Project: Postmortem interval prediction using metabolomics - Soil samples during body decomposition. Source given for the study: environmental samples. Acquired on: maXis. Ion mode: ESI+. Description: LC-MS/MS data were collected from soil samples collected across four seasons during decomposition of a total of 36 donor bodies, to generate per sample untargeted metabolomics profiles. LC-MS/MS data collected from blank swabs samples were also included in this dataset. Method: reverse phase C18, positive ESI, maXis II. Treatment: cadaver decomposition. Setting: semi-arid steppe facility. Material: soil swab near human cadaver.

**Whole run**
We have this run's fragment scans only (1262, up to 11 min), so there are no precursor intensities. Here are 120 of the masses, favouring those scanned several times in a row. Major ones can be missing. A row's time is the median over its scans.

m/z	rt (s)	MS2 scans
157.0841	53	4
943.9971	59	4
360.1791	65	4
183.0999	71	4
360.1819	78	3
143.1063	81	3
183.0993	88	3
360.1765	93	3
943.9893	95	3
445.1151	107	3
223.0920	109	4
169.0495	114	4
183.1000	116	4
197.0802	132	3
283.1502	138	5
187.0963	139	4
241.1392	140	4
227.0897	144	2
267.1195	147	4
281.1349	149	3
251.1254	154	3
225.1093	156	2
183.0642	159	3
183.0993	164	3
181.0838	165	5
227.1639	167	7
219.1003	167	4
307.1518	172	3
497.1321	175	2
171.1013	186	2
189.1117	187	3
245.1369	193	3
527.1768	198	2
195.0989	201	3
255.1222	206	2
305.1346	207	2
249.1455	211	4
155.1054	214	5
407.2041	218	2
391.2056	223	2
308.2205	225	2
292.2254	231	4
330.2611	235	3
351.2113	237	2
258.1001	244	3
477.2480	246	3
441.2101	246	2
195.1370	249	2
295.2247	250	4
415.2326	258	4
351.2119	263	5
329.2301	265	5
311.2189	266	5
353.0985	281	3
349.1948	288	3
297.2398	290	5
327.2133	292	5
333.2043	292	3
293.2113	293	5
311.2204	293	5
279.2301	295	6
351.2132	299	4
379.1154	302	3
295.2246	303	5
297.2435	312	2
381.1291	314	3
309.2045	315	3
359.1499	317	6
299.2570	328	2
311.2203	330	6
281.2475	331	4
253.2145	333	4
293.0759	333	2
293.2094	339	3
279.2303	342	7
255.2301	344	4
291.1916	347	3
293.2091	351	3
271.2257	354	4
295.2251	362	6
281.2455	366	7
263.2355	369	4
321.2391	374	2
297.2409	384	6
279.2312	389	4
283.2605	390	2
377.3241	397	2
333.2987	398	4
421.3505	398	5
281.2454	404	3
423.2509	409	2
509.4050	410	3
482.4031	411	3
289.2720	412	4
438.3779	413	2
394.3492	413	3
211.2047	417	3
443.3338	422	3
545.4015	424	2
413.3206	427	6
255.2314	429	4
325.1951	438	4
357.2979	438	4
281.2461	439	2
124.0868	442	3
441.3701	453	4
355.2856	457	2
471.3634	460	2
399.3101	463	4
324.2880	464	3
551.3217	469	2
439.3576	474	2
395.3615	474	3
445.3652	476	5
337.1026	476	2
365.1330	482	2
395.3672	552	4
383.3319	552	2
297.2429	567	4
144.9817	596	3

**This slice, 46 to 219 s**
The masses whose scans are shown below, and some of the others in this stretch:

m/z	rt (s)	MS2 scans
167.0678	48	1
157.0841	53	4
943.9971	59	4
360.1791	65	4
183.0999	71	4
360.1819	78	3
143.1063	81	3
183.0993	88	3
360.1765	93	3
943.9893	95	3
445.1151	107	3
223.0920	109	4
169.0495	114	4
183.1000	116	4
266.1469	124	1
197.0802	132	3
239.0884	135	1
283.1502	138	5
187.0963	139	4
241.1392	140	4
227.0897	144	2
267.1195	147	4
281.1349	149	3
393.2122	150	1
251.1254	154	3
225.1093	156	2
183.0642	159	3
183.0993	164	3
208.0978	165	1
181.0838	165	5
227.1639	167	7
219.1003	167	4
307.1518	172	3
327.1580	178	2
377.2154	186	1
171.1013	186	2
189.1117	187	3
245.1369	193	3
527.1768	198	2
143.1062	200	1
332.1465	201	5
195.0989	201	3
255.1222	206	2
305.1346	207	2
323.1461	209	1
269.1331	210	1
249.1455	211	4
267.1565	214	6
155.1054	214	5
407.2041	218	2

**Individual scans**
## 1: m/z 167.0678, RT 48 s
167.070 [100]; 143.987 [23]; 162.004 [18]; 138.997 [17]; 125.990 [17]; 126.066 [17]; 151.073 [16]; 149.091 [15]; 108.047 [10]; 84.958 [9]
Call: Tentative composition C9H11O3+. A better scan would help confirm this.

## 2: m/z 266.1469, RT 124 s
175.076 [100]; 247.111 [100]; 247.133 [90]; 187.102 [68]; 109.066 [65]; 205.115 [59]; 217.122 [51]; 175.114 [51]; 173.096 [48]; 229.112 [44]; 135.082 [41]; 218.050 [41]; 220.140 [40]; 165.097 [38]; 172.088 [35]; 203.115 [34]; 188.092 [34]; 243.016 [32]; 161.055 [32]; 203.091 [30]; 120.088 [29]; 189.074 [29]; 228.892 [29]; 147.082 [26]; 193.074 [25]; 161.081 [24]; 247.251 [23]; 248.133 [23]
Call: Mass differences fit CH2O2 to 220.140, C6H10O4 to 120.088. No formula scored well. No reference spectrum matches.

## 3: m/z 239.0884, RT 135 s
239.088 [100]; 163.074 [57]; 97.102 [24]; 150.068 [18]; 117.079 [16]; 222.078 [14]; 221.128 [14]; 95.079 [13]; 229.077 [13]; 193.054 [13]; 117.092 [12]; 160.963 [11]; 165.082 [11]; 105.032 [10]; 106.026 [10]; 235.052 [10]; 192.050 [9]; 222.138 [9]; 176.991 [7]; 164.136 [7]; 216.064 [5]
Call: Small ions: 97.102 C7H13+. Formula candidates: C12H15O5+, score 0.12. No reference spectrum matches.

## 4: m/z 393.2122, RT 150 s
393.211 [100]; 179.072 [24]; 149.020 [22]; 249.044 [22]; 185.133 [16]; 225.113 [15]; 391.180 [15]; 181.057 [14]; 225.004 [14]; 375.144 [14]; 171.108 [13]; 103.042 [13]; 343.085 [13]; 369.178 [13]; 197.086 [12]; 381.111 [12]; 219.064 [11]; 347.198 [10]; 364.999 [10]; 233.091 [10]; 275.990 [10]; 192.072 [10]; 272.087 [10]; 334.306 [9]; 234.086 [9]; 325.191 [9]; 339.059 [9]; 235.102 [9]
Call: Tentative composition C16H34NaO9+. This ion alone may not settle the call.

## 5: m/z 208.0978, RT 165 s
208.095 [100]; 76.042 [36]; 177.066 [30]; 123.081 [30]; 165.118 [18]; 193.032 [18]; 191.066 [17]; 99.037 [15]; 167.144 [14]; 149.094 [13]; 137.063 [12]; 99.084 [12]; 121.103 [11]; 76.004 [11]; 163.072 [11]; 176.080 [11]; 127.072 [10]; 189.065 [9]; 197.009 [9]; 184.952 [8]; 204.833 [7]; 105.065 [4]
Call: Composition C11H14NO3+; not identified further. A better scan would help confirm this.

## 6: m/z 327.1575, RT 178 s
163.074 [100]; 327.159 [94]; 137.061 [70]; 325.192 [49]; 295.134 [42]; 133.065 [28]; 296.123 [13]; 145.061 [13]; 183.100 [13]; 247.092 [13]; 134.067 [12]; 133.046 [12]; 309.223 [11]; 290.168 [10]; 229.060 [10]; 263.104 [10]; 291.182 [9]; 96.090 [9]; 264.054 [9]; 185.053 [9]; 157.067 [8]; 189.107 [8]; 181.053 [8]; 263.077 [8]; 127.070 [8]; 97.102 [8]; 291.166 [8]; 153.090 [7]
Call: Composition C20H23O4+; not identified further.

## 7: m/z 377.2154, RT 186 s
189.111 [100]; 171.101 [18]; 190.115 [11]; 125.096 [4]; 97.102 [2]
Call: Assigned product ions: 189.111 C9H17O4+, 171.101 C9H15O3+. Composition C18H33O8+; not identified further. Class: Fatty Acyls.

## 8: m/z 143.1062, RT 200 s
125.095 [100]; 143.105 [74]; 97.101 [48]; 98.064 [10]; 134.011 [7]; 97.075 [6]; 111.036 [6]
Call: C8H15O2+; most likely C8H14O2 as [M+H]+. No structure assigned. Class: Lactones.
Structure candidates for C8H14O2 [M+H]+, most likely first: CCCC1CCCC(=O)O1 (0.20); gamma-Octanolactone, CCCCC1CCC(=O)O1 (0.12); other (0.68)

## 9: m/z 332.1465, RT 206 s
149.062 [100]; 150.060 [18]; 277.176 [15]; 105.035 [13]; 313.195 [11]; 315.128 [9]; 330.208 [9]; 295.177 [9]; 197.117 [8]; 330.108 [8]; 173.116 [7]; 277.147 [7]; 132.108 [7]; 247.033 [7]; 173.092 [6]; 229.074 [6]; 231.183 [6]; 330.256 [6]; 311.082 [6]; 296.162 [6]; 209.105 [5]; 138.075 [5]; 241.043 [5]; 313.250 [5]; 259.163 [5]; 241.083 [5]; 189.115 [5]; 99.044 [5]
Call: Tentative composition C18H22NO5+. A better scan would help confirm this. Much of the strong signal is not assigned to this ion.

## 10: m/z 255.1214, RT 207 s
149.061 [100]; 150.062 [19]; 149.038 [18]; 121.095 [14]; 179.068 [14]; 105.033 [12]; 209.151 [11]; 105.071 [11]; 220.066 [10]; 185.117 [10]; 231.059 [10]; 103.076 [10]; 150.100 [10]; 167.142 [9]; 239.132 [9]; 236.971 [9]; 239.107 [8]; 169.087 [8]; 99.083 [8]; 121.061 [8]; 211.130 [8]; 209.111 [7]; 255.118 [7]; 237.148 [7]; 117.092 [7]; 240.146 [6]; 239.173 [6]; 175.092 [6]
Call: [M+H]+ of C13H18O5, probably 2-[2-(2-hydroxyethoxy)ethoxy]ethyl benzoate, O=C(OCCOCCOCCO)c1ccccc1. Class: Benzene and substituted derivatives. A better scan would help confirm this.
Structure candidates for C13H18O5 [M+H]+, most likely first: 2-[2-(2-hydroxyethoxy)ethoxy]ethyl benzoate, O=C(OCCOCCOCCO)c1ccccc1 (0.72); other (0.28)

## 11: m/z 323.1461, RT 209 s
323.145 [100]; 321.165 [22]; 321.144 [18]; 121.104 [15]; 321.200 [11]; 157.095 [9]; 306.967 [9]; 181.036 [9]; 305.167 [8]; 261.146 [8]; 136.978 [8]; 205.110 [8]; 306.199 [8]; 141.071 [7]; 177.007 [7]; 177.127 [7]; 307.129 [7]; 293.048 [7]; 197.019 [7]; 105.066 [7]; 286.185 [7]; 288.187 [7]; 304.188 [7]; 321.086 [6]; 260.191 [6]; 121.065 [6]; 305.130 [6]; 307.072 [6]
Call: Tentative composition C15H24NaO6+. This spectrum alone may not be enough to confirm it.

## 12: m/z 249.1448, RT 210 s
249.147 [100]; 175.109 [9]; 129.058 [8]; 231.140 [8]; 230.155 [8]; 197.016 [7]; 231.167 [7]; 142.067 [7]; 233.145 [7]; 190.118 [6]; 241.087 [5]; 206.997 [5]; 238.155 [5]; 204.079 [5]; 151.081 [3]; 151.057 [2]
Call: Tentative composition C13H22NaO3+. This ion alone may not settle the call.

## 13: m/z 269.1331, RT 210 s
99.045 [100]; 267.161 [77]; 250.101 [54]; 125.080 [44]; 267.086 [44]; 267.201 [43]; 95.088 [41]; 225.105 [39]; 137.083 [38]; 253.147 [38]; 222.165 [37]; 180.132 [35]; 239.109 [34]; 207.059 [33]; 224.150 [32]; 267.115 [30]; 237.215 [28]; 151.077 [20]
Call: Composition C12H22NaO5+; not identified further. This ion alone may not settle the call.

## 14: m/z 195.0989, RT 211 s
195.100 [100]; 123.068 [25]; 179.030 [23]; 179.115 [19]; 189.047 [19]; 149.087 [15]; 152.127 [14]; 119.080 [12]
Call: Tentative composition C11H15O3+. A better scan would help confirm this.

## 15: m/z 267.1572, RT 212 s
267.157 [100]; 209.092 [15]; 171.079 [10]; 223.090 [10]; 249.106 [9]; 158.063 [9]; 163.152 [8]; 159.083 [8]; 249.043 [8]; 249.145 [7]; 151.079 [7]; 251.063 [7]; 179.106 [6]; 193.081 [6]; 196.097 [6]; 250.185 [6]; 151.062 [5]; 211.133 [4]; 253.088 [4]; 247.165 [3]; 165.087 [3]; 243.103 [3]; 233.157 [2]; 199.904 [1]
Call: Tentative composition C15H23O4+. A better scan would help confirm this.

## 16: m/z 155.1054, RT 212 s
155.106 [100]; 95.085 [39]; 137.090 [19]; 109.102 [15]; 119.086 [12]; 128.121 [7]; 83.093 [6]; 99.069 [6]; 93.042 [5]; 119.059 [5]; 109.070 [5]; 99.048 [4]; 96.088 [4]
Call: Mass differences fit CH2O2 to 109.102, C2H4O2 to 95.085. C9H15O2+; most likely C9H14O2 as [M+H]+. No structure assigned. Class: Lactones. A better scan would help confirm this.
Structure candidates for C9H14O2 [M+H]+, most likely first: 5-pent-1-enyloxolan-2-one, CCCC=CC1CCC(=O)O1 (0.14); 5-(3-methylbut-1-enyl)oxolan-2-one, CC(C)C=CC1CCC(=O)O1 (0.03); other (0.83)

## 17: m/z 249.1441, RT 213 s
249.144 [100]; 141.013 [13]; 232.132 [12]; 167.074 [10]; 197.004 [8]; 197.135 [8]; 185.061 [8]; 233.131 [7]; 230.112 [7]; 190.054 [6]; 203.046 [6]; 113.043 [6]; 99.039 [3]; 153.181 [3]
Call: Tentative composition C13H22NaO3+. This ion alone may not settle the call.

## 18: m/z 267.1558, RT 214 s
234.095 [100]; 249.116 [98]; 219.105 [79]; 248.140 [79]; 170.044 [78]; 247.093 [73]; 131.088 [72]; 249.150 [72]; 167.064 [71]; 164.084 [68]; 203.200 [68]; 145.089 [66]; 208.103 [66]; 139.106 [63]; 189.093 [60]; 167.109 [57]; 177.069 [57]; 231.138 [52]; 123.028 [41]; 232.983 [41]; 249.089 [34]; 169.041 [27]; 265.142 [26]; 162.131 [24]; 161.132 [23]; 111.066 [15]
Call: Tentative composition C15H23O4+. A better scan would help confirm this.

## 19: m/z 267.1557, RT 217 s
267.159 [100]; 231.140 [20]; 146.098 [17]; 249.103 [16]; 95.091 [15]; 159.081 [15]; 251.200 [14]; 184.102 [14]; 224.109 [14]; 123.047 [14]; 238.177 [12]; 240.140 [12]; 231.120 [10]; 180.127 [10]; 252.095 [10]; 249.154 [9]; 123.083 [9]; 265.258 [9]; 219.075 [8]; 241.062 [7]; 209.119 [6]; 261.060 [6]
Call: Tentative composition C15H23O4+. A better scan would help confirm this.

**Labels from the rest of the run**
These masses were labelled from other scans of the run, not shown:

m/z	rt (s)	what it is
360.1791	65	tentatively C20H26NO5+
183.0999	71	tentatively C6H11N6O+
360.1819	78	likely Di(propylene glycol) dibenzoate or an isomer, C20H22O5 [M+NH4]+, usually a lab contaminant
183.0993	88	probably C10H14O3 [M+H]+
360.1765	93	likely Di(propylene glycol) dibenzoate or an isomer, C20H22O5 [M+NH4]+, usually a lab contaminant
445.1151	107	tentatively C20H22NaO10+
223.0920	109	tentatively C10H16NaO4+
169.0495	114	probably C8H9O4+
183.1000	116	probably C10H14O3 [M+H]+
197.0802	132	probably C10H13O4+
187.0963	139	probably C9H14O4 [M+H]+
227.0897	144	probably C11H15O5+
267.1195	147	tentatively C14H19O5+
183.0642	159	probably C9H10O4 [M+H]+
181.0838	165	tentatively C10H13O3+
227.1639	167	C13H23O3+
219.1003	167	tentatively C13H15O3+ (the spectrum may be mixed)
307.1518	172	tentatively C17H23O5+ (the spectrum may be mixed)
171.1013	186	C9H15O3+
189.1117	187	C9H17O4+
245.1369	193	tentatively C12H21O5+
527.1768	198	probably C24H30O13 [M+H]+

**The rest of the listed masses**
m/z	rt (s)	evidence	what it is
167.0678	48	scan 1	tentatively C9H11O3+
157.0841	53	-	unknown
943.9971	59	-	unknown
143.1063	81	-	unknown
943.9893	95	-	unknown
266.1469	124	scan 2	unknown
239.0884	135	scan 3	unknown
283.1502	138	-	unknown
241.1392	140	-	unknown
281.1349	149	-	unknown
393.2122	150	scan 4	tentatively C16H34NaO9+
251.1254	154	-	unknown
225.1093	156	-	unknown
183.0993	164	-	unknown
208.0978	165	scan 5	probably C11H14NO3+
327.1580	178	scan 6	C20H23O4+
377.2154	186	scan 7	C18H33O8+
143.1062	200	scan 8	probably C8H14O2 [M+H]+
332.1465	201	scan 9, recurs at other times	tentatively C18H22NO5+ (the spectrum may be mixed) (perhaps background, or a peak's tail)
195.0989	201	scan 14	tentatively C11H15O3+
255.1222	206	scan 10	likely 2-[2-(2-hydroxyethoxy)ethoxy]ethyl benzoate, C13H18O5 [M+H]+, usually a lab contaminant
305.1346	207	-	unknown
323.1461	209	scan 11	tentatively C15H24NaO6+
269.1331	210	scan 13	probably C12H22NaO5+
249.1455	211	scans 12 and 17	tentatively C13H22NaO3+
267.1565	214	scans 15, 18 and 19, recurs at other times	tentatively C15H23O4+ (perhaps background, or a peak's tail)
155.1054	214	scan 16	probably C9H14O2 [M+H]+
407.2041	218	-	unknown